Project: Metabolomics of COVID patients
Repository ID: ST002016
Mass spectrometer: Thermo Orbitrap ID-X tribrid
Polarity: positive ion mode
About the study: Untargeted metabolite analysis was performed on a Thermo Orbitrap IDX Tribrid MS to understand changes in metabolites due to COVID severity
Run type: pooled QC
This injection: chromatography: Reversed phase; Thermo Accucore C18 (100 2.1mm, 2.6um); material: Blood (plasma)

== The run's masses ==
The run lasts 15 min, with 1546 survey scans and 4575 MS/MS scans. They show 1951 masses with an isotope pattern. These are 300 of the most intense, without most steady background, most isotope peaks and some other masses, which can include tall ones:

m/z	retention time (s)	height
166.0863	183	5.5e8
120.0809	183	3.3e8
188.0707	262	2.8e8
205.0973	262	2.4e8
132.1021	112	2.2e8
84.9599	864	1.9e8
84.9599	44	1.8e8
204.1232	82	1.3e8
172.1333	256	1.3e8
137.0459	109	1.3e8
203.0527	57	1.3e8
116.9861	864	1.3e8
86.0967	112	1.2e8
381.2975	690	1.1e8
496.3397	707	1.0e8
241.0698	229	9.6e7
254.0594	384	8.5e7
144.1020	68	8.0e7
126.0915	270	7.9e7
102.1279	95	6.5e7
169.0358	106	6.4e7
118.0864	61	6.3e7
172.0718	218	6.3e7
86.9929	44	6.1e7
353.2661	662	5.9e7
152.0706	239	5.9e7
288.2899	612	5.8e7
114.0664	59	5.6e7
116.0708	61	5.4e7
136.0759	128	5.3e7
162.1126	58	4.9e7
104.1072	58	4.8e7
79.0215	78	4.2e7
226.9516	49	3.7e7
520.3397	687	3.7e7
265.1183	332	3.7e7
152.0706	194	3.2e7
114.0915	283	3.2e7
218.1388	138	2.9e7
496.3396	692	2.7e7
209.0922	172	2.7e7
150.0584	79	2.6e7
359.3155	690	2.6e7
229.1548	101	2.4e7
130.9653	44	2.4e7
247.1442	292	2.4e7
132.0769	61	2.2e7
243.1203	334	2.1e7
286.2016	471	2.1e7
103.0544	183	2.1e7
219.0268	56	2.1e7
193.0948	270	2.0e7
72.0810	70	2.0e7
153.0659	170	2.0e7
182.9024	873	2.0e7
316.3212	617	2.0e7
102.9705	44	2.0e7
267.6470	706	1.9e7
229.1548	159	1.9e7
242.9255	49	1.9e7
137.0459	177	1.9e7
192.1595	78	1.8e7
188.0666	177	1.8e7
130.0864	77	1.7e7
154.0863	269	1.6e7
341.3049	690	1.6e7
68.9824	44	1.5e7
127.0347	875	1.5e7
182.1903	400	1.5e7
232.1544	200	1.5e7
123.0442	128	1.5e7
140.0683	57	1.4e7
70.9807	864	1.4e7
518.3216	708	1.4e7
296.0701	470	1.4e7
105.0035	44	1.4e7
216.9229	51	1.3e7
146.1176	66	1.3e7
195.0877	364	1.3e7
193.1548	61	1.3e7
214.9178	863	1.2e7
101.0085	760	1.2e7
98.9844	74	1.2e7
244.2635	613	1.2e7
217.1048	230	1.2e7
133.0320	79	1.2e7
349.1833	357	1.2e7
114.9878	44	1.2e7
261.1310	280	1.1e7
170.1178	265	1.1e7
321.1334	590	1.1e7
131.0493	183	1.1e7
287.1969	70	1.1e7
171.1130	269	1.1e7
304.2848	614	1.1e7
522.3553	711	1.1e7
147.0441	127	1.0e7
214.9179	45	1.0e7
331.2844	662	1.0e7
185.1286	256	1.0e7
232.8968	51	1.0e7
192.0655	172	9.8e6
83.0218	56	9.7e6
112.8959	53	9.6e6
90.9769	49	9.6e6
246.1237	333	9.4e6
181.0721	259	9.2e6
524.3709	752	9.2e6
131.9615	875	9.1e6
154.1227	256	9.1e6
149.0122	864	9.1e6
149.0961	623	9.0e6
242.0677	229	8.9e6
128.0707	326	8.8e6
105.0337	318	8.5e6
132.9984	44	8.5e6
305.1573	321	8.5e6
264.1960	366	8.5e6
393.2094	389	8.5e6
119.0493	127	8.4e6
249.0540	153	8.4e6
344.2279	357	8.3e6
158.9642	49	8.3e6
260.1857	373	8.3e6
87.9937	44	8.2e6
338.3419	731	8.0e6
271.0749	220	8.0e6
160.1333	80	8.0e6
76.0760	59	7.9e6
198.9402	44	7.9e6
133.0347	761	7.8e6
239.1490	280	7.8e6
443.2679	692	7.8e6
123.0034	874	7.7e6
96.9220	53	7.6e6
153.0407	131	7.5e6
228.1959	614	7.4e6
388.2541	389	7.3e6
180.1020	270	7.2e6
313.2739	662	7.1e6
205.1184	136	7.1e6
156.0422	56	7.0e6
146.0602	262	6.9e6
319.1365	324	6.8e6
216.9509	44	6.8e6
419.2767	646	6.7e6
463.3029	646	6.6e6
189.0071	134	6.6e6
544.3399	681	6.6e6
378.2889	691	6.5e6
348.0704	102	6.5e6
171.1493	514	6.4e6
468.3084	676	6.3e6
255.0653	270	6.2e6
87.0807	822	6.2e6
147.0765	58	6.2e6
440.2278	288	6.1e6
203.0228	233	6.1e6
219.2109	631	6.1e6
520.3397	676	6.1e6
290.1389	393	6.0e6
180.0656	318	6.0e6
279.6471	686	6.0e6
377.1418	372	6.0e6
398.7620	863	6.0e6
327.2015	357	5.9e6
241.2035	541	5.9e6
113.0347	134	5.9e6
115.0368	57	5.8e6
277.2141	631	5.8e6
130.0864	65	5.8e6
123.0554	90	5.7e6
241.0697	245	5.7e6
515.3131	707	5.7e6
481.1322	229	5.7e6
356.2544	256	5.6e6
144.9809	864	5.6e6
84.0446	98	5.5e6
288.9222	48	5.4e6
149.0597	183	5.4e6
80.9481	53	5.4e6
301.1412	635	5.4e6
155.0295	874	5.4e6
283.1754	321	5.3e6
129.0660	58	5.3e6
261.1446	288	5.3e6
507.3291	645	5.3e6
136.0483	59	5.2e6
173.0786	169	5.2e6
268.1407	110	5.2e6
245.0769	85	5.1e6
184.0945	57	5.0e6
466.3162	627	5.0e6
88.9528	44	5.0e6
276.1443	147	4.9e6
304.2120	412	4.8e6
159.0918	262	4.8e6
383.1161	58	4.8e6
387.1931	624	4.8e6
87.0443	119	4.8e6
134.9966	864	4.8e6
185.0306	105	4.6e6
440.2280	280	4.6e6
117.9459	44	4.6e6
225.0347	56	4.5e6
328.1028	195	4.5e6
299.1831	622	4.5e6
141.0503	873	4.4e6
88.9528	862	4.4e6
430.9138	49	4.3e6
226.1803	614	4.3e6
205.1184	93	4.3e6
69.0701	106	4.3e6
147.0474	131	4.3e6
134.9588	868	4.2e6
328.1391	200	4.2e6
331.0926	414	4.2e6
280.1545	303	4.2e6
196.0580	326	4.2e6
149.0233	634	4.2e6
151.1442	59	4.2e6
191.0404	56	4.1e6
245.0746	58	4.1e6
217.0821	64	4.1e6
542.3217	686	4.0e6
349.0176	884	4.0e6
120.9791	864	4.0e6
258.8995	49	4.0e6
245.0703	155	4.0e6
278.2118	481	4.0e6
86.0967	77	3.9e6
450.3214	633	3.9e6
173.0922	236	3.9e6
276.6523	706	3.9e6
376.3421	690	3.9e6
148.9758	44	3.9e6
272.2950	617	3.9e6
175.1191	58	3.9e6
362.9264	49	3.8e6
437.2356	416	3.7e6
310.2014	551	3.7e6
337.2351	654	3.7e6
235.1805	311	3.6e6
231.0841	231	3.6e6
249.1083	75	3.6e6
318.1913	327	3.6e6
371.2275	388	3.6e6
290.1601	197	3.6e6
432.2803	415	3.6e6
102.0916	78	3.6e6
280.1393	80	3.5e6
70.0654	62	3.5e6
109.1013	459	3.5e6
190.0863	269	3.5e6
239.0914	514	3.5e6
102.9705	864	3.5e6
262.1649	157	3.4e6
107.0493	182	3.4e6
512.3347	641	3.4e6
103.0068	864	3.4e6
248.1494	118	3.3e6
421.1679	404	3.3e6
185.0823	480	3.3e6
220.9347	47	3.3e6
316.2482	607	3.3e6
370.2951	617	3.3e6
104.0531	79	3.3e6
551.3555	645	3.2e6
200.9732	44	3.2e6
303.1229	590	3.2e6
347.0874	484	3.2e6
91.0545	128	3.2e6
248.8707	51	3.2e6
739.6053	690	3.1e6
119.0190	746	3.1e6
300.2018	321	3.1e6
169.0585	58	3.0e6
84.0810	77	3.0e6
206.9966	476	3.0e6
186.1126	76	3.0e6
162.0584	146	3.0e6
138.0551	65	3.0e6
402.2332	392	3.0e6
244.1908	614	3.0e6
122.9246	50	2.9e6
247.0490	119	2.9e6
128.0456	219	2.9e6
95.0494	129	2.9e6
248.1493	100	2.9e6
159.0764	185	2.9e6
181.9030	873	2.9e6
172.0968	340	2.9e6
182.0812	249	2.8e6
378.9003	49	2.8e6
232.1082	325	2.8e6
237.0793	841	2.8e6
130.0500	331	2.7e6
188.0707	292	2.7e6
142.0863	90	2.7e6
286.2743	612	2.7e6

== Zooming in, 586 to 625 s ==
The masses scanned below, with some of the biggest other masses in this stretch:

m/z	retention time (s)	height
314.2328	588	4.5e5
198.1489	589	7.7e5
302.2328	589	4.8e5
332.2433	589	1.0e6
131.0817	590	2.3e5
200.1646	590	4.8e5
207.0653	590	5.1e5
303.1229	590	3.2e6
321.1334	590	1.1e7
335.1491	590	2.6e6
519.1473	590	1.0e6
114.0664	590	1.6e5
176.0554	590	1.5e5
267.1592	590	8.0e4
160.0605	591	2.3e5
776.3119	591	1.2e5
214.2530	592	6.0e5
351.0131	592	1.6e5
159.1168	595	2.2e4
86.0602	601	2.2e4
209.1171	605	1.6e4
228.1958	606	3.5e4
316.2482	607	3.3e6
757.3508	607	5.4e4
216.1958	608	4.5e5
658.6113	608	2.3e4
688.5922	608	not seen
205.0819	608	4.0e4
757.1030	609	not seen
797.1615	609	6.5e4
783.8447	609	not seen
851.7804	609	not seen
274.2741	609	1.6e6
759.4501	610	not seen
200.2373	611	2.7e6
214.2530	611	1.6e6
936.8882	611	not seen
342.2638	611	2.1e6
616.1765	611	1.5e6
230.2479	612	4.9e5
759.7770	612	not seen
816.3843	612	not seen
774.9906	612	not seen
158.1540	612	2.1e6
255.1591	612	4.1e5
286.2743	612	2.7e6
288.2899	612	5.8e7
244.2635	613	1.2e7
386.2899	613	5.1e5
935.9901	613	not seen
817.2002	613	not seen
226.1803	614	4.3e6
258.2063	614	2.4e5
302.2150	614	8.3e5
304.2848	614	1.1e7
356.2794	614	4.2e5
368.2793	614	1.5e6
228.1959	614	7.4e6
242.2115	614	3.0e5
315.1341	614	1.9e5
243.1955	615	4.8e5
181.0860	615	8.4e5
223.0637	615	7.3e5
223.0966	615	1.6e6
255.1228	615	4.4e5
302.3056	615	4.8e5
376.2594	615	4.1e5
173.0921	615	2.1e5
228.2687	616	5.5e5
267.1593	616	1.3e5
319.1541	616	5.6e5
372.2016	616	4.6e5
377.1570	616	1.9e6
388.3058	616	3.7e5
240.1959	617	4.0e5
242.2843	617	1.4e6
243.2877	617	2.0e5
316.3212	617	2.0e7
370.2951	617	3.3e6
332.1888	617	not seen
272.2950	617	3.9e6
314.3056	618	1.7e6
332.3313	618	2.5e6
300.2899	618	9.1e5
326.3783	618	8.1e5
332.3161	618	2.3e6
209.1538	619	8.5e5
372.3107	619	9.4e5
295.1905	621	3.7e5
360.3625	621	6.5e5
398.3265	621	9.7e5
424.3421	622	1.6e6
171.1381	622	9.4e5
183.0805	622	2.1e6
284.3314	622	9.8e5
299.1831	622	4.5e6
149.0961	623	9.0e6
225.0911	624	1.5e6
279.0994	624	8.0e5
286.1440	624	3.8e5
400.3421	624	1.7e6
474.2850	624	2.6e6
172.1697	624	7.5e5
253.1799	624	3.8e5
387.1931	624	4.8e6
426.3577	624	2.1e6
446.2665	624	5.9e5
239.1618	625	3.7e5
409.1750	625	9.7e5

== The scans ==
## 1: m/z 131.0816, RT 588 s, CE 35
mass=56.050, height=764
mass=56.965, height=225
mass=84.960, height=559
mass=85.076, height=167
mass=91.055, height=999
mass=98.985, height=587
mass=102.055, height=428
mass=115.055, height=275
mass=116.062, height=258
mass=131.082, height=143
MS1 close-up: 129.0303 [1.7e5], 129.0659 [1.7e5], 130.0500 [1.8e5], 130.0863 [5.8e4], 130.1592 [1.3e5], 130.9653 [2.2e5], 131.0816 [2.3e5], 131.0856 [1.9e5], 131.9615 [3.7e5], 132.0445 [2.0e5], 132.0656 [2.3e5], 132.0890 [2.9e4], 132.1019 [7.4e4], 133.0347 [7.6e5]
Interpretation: Ion C5H11N2O2+, likely [M+H]+ of C5H10N2O2; structure open. Some main peaks are unassigned, so the spectrum may be mixed. The spectrum may be mixed.

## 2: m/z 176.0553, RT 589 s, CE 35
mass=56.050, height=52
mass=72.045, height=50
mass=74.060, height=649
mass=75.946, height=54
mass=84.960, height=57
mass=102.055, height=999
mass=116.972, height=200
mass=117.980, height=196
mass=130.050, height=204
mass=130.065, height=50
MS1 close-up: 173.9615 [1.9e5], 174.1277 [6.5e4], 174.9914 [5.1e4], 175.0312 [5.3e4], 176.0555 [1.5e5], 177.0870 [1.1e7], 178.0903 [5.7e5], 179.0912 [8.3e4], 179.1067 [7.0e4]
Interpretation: Best ion formula, uncertain: C6H10NO5+. The call may need more than this one scan.
Annotated peaks: 130.050: C5H8NO3+ (loss of CH2O2); 102.055: C4H8NO2+ (loss of C2H2O3); 74.060: C3H8NO+; 72.045: C3H6NO+; 56.050: C3H6N+

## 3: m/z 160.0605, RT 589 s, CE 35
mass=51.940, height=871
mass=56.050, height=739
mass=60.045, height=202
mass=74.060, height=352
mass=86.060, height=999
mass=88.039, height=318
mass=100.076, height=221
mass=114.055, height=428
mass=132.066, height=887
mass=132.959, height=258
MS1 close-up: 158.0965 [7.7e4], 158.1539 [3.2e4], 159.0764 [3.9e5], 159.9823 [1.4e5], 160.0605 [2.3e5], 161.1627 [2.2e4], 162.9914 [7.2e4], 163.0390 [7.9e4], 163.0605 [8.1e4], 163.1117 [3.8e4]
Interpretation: Ion formula C6H10NO4+; adduct and structure open. May be an in-source fragment.
Annotated peaks: 132.066: C5H10NO3+ (loss of CO); 114.055: C5H8NO2+ (loss of CH2O2); 88.039: C3H6NO2+ (loss of C3H4O2); 86.060: C4H8NO+ (loss of C2H2O3); 74.060: C3H8NO+ (loss of C3H2O3); 60.045: C2H6NO+; 56.050: C3H6N+

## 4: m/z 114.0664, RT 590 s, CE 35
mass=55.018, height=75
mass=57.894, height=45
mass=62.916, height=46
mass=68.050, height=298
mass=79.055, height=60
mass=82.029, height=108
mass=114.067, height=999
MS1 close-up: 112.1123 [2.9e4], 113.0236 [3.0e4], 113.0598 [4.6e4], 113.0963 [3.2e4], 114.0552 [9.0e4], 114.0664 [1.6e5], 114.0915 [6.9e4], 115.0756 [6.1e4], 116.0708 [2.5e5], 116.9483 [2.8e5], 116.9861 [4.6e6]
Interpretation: Ion C4H8N3O+, likely [M+H]+ of C4H7N3O; structure open.

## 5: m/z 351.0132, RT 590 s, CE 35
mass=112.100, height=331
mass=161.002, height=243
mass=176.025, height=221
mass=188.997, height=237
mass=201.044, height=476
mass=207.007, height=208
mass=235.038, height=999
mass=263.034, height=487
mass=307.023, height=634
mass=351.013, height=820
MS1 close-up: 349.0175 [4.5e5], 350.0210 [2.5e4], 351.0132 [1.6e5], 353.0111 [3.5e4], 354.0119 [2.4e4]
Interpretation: Neutral losses: CO2 to 307.023. Tentative formulas, best first: C10H11N2O10S+ 0.26. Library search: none.

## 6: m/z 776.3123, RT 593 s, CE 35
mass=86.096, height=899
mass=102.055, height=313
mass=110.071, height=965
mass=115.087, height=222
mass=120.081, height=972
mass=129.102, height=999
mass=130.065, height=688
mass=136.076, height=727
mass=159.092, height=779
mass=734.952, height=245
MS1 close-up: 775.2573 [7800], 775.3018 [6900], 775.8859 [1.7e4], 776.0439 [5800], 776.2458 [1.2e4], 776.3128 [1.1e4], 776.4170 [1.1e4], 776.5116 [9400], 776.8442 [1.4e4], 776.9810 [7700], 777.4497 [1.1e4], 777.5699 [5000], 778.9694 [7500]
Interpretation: By mass alone: 159.092 C10H11N2+, 136.076 C8H10NO+, 130.065 C9H8N+, 129.102 C6H13N2O+, 120.081 C8H10N+, 115.087 C5H11N2O+, 110.071 C5H8N3+, 102.055 C4H8NO2+, 86.096 C5H12N+. Often a marker: 159.092 (tryptophan immonium), 136.076 (tyrosine immonium), 130.065 (indole methylene); isomers are possible. No confident formula. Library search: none. The spectrum may be mixed.

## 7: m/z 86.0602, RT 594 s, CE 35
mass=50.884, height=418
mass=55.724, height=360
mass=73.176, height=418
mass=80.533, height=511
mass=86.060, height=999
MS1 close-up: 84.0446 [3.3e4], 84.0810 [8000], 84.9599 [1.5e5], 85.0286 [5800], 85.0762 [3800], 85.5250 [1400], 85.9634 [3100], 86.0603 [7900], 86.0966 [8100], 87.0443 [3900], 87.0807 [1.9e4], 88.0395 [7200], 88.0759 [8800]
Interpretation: Ion formula C4H8NO+; adduct and structure open. May be an in-source fragment. Some main peaks are unassigned, so the spectrum may be mixed. The spectrum may be mixed.

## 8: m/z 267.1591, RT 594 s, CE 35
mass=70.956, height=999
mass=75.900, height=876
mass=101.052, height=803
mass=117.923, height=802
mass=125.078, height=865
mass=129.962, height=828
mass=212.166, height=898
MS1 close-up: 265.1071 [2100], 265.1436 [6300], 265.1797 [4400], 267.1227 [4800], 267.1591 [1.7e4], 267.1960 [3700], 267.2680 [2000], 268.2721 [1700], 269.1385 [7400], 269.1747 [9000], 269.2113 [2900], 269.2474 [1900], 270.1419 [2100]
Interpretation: Ion formula C15H23O4+; adduct and structure open. A better scan would help confirm this. Some main peaks are unassigned, so the spectrum may be mixed.

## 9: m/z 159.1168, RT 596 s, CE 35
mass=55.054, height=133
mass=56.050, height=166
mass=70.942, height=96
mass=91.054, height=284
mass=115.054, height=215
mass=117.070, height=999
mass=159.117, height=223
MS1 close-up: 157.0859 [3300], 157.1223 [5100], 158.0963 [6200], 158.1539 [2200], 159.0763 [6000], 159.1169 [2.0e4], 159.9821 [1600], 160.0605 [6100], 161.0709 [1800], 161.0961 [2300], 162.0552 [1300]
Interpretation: Ion formula C12H15+; adduct and structure open.
Annotated peaks: 159.117: precursor; 117.070: C9H9+ (loss of C3H6); 115.054: C9H7+ (loss of C3H8); 91.054: C7H7+ (loss of C5H8); 55.054: C4H7+

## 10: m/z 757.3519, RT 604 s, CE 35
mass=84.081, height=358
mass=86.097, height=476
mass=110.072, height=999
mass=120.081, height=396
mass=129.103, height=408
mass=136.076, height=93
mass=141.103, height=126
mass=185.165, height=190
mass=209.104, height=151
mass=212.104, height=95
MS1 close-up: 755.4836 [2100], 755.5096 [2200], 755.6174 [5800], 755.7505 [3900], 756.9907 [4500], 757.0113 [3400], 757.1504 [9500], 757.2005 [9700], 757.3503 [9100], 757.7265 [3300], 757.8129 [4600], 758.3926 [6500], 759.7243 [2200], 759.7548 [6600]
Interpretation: By mass alone: 141.103 C7H13N2O+, 136.076 C8H10NO+, 129.103 C6H13N2O+, 120.081 C8H10N+, 110.072 C5H8N3+, 86.097 C5H12N+, 84.081 C5H10N+. Often a marker: 120.081 (phenylalanine immonium), 110.072 (histidine immonium), 86.097 (leucine or isoleucine immonium); isomers are possible. No confident formula. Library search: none. The spectrum may be mixed.

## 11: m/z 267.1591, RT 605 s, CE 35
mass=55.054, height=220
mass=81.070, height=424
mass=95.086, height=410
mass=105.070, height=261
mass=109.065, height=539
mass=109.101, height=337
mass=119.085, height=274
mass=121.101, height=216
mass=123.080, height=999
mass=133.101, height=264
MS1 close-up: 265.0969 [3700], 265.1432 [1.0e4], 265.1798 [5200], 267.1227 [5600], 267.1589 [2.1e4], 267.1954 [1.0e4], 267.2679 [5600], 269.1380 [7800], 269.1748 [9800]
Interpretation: Ion C15H23O4+, likely [M+H]+ of C15H22O4; structure open. The spectrum may be mixed.
Annotated peaks: 133.101: C10H13+; 123.080: C8H11O+; 121.101: C9H13+; 119.085: C9H11+; 109.101: C8H13+; 109.065: C7H9O+; 105.070: C8H9+; 95.086: C7H11+; 81.070: C6H9+; 55.054: C4H7+

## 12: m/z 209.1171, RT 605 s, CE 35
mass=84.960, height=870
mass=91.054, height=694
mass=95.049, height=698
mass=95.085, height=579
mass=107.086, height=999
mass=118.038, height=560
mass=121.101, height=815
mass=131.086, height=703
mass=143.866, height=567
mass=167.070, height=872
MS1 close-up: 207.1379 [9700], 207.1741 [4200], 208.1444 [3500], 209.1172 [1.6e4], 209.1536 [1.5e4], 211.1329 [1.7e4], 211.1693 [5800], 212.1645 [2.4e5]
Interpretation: Ion formula C12H17O3+; adduct and structure open.
Candidates for C12H16O3 [M+H]+, with the chance of each: O=C1CCC23CC(=O)OC2CCCC3C1 (0.10); something else (0.90)
Annotated peaks: 167.070: C9H11O3+ (loss of C3H6); 131.086: C10H11+ (loss of C2H6O3); 121.101: C9H13+ (loss of C3H4O3); 107.086: C8H11+; 95.085: C7H11+; 95.049: C6H7O+; 91.054: C7H7+

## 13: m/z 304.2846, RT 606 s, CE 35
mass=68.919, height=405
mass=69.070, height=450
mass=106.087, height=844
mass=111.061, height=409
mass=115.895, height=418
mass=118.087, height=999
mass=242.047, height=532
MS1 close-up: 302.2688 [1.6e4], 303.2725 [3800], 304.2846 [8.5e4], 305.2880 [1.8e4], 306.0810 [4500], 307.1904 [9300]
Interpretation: Best ion formula, uncertain: C17H38NO3+.
Candidates, with the chance of each: 2-[3-(2-ethylhexoxy)pentyl-(2-hydroxyethyl)amino]ethanol, CCCCC(CC)COC(CC)CCN(CCO)CCO as [M+H]+ (0.17); 3-hydroxymargarate, CCCCCCCCCCCCCCC(O)CC(=O)O as [M+NH4]+ (0.04); something else (0.79)
Annotated peaks: 118.087: C5H12NO2+; 106.087: C4H12NO2+; 69.070: C5H9+

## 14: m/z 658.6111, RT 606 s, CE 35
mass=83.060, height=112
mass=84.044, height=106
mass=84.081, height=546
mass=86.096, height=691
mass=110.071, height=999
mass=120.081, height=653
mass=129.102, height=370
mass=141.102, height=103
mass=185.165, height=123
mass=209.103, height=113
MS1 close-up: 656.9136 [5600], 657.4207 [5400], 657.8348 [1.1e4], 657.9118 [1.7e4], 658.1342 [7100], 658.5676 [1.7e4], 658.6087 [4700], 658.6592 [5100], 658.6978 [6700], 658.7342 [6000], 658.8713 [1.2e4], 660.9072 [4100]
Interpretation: By mass alone: 141.102 C7H13N2O+, 129.102 C6H13N2O+, 120.081 C8H10N+, 110.071 C5H8N3+, 86.096 C5H12N+, 84.081 C5H10N+, 84.044 C4H6NO+, 83.060 C4H7N2+. Often a marker: 120.081 (phenylalanine immonium), 110.071 (histidine immonium), 86.096 (leucine or isoleucine immonium); isomers are possible. No confident formula. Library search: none. The spectrum may be mixed.

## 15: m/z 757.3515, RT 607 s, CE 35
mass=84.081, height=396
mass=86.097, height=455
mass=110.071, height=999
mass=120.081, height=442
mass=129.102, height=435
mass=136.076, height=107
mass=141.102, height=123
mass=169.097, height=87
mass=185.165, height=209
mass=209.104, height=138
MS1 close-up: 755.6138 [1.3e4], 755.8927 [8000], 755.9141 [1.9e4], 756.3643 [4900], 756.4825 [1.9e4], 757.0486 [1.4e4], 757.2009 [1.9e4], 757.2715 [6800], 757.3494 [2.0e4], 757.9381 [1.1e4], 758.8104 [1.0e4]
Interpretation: By mass alone: 169.097 C8H13N2O2+, 141.102 C7H13N2O+, 136.076 C8H10NO+, 129.102 C6H13N2O+, 120.081 C8H10N+, 110.071 C5H8N3+, 86.097 C5H12N+, 84.081 C5H10N+. Often a marker: 120.081 (phenylalanine immonium), 110.071 (histidine immonium), 86.097 (leucine or isoleucine immonium); isomers are possible. No confident formula. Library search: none. The spectrum may be mixed.

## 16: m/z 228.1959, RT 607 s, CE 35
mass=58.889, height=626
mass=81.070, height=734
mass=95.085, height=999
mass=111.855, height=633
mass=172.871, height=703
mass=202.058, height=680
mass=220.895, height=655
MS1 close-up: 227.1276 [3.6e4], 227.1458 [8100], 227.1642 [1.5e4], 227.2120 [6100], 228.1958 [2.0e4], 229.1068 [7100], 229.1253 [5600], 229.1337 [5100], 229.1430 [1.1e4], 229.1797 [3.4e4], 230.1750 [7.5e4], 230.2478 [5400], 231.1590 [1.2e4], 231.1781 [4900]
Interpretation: Ion formula C13H26NO2+; adduct and structure open. Some main peaks are unassigned, so the spectrum may be mixed.

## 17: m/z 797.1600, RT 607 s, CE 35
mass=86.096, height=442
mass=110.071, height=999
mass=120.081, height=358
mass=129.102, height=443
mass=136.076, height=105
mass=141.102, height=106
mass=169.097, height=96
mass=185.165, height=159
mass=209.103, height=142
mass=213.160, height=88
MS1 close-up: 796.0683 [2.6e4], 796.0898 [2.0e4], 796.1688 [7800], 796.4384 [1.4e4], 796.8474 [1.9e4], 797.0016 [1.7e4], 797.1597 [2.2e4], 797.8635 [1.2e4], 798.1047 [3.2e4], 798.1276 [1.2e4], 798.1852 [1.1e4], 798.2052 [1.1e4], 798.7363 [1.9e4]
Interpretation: By mass alone: 169.097 C8H13N2O2+, 141.102 C7H13N2O+, 136.076 C8H10NO+, 129.102 C6H13N2O+, 120.081 C8H10N+, 110.071 C5H8N3+, 86.096 C5H12N+. Often a marker: 120.081 (phenylalanine immonium), 110.071 (histidine immonium), 86.096 (leucine or isoleucine immonium); isomers are possible. No confident formula. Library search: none. The spectrum may be mixed.

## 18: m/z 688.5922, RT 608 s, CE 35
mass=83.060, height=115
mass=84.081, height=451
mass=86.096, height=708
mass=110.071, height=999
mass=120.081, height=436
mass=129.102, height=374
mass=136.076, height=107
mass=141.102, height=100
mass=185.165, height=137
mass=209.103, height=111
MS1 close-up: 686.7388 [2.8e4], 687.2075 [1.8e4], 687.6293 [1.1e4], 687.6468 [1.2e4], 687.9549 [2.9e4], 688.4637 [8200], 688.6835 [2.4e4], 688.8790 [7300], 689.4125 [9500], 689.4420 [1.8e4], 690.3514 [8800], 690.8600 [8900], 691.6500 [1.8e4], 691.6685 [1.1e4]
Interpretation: By mass alone: 141.102 C7H13N2O+, 136.076 C8H10NO+, 129.102 C6H13N2O+, 120.081 C8H10N+, 110.071 C5H8N3+, 86.096 C5H12N+, 84.081 C5H10N+, 83.060 C4H7N2+. Often a marker: 120.081 (phenylalanine immonium), 110.071 (histidine immonium), 86.096 (leucine or isoleucine immonium); isomers are possible. No confident formula. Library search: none.

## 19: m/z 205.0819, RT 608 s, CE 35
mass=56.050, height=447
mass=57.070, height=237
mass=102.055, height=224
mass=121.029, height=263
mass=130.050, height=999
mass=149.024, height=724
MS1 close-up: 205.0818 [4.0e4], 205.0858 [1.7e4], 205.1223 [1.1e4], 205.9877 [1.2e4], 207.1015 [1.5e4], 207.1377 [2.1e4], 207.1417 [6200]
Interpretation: Ion C7H13N2O5+, likely [M+H]+ of C7H12N2O5; structure open.
Candidates for C7H12N2O5 [M+H]+, with the chance of each: O=CN(CCNCC(=O)O)CC(=O)O (in silico) (0.18); glycyl-glutamate, NCC(=O)NC(CCC(=O)O)C(=O)O (0.04); something else (0.78)
Annotated peaks: 130.050: C5H8NO3+ (loss of C2H5NO2); 102.055: C4H8NO2+; 57.070: C4H9+; 56.050: C3H6N+

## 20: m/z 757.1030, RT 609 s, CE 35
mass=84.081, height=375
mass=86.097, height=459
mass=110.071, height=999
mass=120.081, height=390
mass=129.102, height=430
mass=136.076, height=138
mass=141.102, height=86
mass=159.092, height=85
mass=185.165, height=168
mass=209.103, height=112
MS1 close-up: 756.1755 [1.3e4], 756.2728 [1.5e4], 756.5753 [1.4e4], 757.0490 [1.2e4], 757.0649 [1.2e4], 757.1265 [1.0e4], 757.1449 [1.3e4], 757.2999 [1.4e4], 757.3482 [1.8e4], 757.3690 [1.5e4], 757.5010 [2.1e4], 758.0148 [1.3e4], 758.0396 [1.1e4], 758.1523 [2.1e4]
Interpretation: By mass alone: 159.092 C10H11N2+, 141.102 C7H13N2O+, 136.076 C8H10NO+, 129.102 C6H13N2O+, 120.081 C8H10N+, 110.071 C5H8N3+, 86.097 C5H12N+, 84.081 C5H10N+. Often a marker: 120.081 (phenylalanine immonium), 110.071 (histidine immonium), 86.097 (leucine or isoleucine immonium); isomers are possible. Tentative formulas, best first: C21H33N4O22S2+ 0.09. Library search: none.

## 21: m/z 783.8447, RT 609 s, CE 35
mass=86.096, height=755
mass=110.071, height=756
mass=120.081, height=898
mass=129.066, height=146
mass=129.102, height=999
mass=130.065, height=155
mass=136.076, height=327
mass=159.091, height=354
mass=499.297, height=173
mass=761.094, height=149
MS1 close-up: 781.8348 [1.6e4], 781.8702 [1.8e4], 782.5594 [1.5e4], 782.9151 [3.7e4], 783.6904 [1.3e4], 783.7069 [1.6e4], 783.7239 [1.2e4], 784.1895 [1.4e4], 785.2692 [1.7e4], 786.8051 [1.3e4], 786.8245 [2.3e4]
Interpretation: By mass alone: 159.091 C10H11N2+, 136.076 C8H10NO+, 130.065 C9H8N+, 129.102 C6H13N2O+, 129.066 C5H9N2O2+, 120.081 C8H10N+, 110.071 C5H8N3+, 86.096 C5H12N+. Often a marker: 159.091 (tryptophan immonium), 136.076 (tyrosine immonium), 130.065 (indole methylene); isomers are possible. No confident formula. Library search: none.

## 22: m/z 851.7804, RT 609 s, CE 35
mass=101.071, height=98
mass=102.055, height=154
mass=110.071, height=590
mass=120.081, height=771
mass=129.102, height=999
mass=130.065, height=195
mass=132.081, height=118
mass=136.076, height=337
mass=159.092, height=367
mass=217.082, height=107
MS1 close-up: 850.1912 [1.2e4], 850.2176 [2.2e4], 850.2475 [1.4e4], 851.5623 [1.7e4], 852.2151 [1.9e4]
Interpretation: By mass alone: 159.092 C10H11N2+, 136.076 C8H10NO+, 132.081 C9H10N+, 130.065 C9H8N+, 129.102 C6H13N2O+, 120.081 C8H10N+, 110.071 C5H8N3+, 102.055 C4H8NO2+, 101.071 C4H9N2O+. Often a marker: 159.092 (tryptophan immonium), 136.076 (tyrosine immonium), 130.065 (indole methylene); isomers are possible. No confident formula. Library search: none.

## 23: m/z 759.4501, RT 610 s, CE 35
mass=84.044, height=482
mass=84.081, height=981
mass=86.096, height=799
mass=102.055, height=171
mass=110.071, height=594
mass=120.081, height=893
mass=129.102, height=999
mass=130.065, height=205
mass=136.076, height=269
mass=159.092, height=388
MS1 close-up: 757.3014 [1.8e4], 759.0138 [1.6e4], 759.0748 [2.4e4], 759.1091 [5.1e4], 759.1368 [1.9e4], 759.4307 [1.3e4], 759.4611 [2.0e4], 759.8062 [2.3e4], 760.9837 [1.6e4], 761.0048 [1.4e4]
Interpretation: By mass alone: 159.092 C10H11N2+, 136.076 C8H10NO+, 130.065 C9H8N+, 129.102 C6H13N2O+, 120.081 C8H10N+, 110.071 C5H8N3+, 102.055 C4H8NO2+, 86.096 C5H12N+, 84.081 C5H10N+, 84.044 C4H6NO+. Often a marker: 159.092 (tryptophan immonium), 136.076 (tyrosine immonium), 130.065 (indole methylene); isomers are possible. Tentative formulas, best first: C35H63N6O12+ 0.13. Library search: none.

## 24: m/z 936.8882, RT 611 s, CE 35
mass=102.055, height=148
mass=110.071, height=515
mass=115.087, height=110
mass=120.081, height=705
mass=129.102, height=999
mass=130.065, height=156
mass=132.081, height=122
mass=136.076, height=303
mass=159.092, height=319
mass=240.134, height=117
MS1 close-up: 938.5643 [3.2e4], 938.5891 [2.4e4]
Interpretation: By mass alone: 159.092 C10H11N2+, 136.076 C8H10NO+, 132.081 C9H10N+, 130.065 C9H8N+, 129.102 C6H13N2O+, 120.081 C8H10N+, 115.087 C5H11N2O+, 110.071 C5H8N3+, 102.055 C4H8NO2+. Often a marker: 159.092 (tryptophan immonium), 136.076 (tyrosine immonium), 130.065 (indole methylene); isomers are possible. No confident formula. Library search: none.

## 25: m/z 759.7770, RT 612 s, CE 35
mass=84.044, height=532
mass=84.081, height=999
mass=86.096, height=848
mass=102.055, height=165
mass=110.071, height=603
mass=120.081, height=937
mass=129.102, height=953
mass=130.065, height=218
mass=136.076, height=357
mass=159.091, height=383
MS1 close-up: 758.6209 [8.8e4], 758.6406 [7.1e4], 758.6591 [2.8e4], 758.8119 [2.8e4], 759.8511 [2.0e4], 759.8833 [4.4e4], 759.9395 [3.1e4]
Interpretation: By mass alone: 159.091 C10H11N2+, 136.076 C8H10NO+, 130.065 C9H8N+, 129.102 C6H13N2O+, 120.081 C8H10N+, 110.071 C5H8N3+, 102.055 C4H8NO2+, 86.096 C5H12N+, 84.081 C5H10N+, 84.044 C4H6NO+. Often a marker: 159.091 (tryptophan immonium), 136.076 (tyrosine immonium), 130.065 (indole methylene); isomers are possible. No confident formula. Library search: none.

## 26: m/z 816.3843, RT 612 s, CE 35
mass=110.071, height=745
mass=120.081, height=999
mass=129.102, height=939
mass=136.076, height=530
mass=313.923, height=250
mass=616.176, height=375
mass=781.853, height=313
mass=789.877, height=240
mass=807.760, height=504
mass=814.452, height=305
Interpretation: By mass alone: 136.076 C8H10NO+, 129.102 C6H13N2O+, 120.081 C8H10N+, 110.071 C5H8N3+. Often a marker: 136.076 (tyrosine immonium), 120.081 (phenylalanine immonium), 110.071 (histidine immonium); isomers are possible. No confident formula. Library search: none.

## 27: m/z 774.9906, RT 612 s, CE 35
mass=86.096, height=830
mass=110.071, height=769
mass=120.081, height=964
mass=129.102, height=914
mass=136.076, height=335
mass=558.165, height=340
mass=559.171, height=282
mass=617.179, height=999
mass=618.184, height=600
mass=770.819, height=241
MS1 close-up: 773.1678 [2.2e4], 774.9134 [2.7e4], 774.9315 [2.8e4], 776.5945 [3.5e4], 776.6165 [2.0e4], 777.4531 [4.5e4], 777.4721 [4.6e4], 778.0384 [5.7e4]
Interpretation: By mass alone: 136.076 C8H10NO+, 129.102 C6H13N2O+, 120.081 C8H10N+, 110.071 C5H8N3+, 86.096 C5H12N+. Often a marker: 136.076 (tyrosine immonium), 120.081 (phenylalanine immonium), 110.071 (histidine immonium); isomers are possible. No confident formula. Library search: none.

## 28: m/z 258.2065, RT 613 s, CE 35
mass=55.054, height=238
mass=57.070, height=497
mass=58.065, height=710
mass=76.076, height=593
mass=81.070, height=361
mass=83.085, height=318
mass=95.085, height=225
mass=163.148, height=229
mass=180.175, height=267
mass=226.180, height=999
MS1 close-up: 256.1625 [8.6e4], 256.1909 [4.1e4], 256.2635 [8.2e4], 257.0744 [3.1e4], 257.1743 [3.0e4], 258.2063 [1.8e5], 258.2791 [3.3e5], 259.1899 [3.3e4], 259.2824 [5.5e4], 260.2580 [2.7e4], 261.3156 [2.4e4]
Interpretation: Ion formula C14H28NO3+; adduct and structure open.
Candidates for C14H27NO3 [M+H]+, with the chance of each: N-Lauroylglycine, CCCCCCCCCCCC(=O)NCC(=O)O (0.08); 14-amino-14-oxotetradecanoic acid, NC(=O)CCCCCCCCCCCCC(=O)O (in silico) (0.04); something else (0.88)
Annotated peaks: 226.180: C13H24NO2+ (loss of CH4O); 180.175: C12H22N+ (loss of C2H6O3); 163.148: C12H19+; 95.085: C7H11+; 83.085: C6H11+; 81.070: C6H9+; 76.076: C3H10NO+; 58.065: C3H8N+; 57.070: C4H9+; 55.054: C4H7+

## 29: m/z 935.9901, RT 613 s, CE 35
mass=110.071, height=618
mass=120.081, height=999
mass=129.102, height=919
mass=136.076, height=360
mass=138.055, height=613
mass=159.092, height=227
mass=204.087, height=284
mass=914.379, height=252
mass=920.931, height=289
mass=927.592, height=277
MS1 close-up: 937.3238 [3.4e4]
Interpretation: By mass alone: 159.092 C10H11N2+, 138.055 C7H8NO2+, 136.076 C8H10NO+, 129.102 C6H13N2O+, 120.081 C8H10N+, 110.071 C5H8N3+. Often a marker: 159.092 (tryptophan immonium), 136.076 (tyrosine immonium), 120.081 (phenylalanine immonium); isomers are possible. No confident formula. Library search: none.

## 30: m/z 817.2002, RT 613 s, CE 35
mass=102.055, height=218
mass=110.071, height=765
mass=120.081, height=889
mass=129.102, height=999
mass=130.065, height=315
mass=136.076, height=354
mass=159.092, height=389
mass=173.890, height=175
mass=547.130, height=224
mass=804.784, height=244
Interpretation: By mass alone: 159.092 C10H11N2+, 136.076 C8H10NO+, 130.065 C9H8N+, 129.102 C6H13N2O+, 120.081 C8H10N+, 110.071 C5H8N3+, 102.055 C4H8NO2+. Often a marker: 159.092 (tryptophan immonium), 136.076 (tyrosine immonium), 130.065 (indole methylene); isomers are possible. No confident formula. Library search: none.

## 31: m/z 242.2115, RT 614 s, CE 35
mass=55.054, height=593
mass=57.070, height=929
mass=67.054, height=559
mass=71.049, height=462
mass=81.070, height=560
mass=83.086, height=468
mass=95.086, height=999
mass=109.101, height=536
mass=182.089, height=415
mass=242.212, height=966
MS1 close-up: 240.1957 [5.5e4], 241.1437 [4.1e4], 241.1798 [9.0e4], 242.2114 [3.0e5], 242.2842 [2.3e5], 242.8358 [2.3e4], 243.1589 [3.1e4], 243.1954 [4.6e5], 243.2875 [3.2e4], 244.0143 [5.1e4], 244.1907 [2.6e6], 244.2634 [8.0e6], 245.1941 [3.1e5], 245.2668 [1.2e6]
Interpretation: Ion formula C14H28NO2+; adduct and structure open.
Annotated peaks: 242.212: precursor; 109.101: C8H13+; 95.086: C7H11+; 83.086: C6H11+; 81.070: C6H9+; 71.049: C4H7O+; 67.054: C5H7+; 57.070: C4H9+; 55.054: C4H7+

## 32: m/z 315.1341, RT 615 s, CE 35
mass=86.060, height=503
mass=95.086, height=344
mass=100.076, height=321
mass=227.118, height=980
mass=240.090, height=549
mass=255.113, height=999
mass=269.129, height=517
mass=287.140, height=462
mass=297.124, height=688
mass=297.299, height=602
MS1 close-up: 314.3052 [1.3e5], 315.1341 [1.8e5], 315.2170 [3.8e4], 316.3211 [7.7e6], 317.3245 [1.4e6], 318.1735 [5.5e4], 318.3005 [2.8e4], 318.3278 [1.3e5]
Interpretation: Ion C17H19N2O4+, likely [M+H]+ of C17H18N2O4; structure open.
Candidates for C17H18N2O4 [M+H]+, with the chance of each: C=CC1=C(C)C(=O)NC1=Cc1[nH]c(C=O)c(CCC(=O)O)c1C (0.09); DMCM, CCc1c(C(=O)OC)ncc2[nH]c3cc(OC)c(OC)cc3c12 (0.05); C=CC1=C(C)C(=Cc2[nH]c(C=O)c(CCC(=O)O)c2C)NC1=O (0.05); something else (0.81)
Annotated peaks: 297.124: C17H17N2O3+ (loss of H2O); 287.140: C16H19N2O3+ (loss of CO); 269.129: C16H17N2O2+ (loss of CH2O2); 255.113: C15H15N2O2+ (loss of C2H4O2); 240.090: C14H12N2O2+•; 227.118: C14H15N2O+ (loss of C3H4O3); 100.076: C5H10NO+; 95.086: C7H11+; 86.060: C4H8NO+

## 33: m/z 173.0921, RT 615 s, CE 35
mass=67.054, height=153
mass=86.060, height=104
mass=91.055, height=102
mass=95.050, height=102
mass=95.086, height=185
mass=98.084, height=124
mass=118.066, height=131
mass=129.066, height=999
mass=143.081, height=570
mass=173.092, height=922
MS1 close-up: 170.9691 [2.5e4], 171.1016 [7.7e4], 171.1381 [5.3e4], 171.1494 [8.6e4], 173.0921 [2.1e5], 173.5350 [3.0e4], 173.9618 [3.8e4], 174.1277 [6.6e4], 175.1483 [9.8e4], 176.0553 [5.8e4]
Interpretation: Ion formula C7H13N2O3+; adduct and structure open.
Annotated peaks: 173.092: precursor; 143.081: C6H11N2O2+ (loss of CH2O); 129.066: C5H9N2O2+ (loss of C2H4O); 95.050: C6H7O+ (loss of CH6N2O2); 86.060: C4H8NO+ (loss of C3H5NO2); 67.054: C5H7+

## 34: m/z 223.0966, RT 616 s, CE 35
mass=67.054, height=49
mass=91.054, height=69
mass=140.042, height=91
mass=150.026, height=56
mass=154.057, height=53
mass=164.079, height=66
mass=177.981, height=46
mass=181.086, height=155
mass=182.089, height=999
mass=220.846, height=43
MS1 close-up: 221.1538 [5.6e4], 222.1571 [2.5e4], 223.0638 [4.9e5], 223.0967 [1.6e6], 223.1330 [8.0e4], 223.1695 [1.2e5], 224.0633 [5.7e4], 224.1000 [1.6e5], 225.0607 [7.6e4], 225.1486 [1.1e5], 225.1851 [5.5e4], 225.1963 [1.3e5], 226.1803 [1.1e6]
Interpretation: Ion formula C12H15O4+; adduct and structure open. A better scan would help confirm this. Some main peaks are unassigned, so the spectrum may be mixed.

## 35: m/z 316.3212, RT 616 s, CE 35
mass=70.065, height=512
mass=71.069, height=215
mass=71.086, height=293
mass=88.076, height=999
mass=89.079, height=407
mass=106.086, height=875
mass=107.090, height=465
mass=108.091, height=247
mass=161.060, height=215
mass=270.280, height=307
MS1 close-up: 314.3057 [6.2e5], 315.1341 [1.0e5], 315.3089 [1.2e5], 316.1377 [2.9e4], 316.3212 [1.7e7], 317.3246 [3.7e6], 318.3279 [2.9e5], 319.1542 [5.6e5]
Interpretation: Best ion formula, uncertain: C19H42NO2+.
Annotated peaks: 270.280: C17H36NO+ (loss of C2H6O); 71.086: C5H11+

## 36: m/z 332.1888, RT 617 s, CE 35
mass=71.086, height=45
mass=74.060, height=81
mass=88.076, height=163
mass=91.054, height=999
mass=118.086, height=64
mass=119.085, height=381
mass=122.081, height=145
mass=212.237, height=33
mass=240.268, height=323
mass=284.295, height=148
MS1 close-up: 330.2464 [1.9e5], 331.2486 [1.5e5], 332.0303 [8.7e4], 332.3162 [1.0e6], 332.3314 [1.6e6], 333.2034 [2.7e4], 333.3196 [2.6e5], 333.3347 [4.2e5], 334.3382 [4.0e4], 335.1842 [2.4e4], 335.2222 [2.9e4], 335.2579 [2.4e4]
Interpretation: By mass alone: 122.081 C4H12NO3+, 119.085 C9H11+, 118.086 C5H12NO2+, 91.054 C7H7+, 88.076 C4H10NO+, 74.060 C3H8NO+. Often a marker: 91.054 (benzyl or tropylium); isomers are possible. No confident formula. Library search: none.

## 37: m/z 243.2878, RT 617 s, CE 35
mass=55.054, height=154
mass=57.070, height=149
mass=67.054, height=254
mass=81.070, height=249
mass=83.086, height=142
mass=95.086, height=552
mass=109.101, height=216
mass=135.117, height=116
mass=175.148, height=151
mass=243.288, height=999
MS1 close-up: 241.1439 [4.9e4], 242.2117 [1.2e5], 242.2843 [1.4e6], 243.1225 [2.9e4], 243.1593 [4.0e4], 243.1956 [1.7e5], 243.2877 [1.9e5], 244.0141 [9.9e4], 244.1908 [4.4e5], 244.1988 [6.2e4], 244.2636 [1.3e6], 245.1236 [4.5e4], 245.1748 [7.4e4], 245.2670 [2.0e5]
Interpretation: Best ion formula, uncertain: C16H36N+. The selected precursor is its M+1 isotope peak. The spectrum may be mixed.

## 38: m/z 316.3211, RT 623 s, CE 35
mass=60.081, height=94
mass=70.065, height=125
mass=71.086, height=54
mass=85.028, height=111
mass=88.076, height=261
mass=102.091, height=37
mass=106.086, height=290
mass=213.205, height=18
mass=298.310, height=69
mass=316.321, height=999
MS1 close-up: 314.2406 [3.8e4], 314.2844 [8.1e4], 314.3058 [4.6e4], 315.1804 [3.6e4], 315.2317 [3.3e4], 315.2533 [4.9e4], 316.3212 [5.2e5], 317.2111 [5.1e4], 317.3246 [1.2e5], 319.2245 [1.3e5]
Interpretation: Ion formula C19H42NO2+; adduct and structure open.
Annotated peaks: 316.321: precursor; 298.310: C19H40NO+ (loss of H2O); 71.086: C5H11+

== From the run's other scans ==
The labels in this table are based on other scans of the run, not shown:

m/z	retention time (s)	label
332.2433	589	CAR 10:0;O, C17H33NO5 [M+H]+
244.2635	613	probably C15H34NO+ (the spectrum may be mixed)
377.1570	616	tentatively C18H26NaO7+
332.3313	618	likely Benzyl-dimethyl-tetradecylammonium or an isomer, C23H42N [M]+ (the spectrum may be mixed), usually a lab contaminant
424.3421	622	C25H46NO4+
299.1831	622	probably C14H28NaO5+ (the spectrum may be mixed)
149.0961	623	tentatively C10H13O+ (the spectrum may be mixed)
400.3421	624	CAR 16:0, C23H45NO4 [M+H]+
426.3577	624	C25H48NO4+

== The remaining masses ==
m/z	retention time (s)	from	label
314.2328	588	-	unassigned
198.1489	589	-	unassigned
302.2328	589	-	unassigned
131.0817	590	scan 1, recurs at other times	probably C5H10N2O2 [M+H]+ (the spectrum may be mixed) (perhaps background, or a peak's tail)
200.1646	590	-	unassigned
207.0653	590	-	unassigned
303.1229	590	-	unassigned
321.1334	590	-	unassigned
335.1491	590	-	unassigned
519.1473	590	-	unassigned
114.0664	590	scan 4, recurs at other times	probably C4H7N3O [M+H]+ (perhaps background, or a peak's tail)
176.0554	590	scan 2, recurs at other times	tentatively C6H10NO5+ (perhaps background, or a peak's tail)
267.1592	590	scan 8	probably C15H23O4+ (the spectrum may be mixed)
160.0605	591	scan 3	C6H10NO4+
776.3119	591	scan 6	unassigned
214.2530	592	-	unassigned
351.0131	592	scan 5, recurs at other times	unassigned (perhaps background, or a peak's tail)
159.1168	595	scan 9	C12H15+
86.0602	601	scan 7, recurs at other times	probably C4H8NO+ (the spectrum may be mixed) (perhaps background, or a peak's tail)
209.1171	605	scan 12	C12H17O3+
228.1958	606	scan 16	probably C13H26NO2+ (the spectrum may be mixed)
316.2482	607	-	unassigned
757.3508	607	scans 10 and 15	unassigned
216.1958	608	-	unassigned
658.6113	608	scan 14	unassigned
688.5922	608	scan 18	unassigned
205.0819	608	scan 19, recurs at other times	probably C7H12N2O5 [M+H]+ (perhaps background, or a peak's tail)
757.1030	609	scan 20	unassigned
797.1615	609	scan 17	unassigned
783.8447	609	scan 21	unassigned
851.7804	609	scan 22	unassigned
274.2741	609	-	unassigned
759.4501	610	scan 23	unassigned
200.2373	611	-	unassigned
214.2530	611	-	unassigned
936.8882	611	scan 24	unassigned
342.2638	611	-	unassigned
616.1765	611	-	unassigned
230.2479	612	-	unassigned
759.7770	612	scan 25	unassigned
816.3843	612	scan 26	unassigned
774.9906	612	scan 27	unassigned
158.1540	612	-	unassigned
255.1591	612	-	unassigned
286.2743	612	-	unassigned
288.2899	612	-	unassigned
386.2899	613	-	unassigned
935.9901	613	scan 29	unassigned
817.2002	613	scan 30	unassigned
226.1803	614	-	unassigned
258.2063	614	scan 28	C14H28NO3+
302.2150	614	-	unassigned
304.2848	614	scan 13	tentatively C17H38NO3+
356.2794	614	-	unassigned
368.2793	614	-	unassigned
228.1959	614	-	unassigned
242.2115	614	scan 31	C14H28NO2+
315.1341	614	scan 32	probably C17H18N2O4 [M+H]+
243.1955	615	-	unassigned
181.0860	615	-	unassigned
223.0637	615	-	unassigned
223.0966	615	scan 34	probably C12H15O4+ (the spectrum may be mixed)
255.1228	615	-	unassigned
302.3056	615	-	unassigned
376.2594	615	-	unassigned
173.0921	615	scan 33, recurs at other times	C7H13N2O3+ (perhaps background, or a peak's tail)
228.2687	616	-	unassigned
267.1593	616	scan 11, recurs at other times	probably C15H22O4 [M+H]+ (the spectrum may be mixed) (perhaps background, or a peak's tail)
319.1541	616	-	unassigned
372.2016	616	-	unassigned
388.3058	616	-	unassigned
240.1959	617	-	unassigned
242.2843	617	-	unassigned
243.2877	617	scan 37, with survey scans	probably an isotope peak of 242.2843
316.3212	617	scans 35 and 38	tentatively C19H42NO2+
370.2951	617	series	probably an ethoxylated polymer, one of a series with steps of C2H4O
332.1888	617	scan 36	unassigned
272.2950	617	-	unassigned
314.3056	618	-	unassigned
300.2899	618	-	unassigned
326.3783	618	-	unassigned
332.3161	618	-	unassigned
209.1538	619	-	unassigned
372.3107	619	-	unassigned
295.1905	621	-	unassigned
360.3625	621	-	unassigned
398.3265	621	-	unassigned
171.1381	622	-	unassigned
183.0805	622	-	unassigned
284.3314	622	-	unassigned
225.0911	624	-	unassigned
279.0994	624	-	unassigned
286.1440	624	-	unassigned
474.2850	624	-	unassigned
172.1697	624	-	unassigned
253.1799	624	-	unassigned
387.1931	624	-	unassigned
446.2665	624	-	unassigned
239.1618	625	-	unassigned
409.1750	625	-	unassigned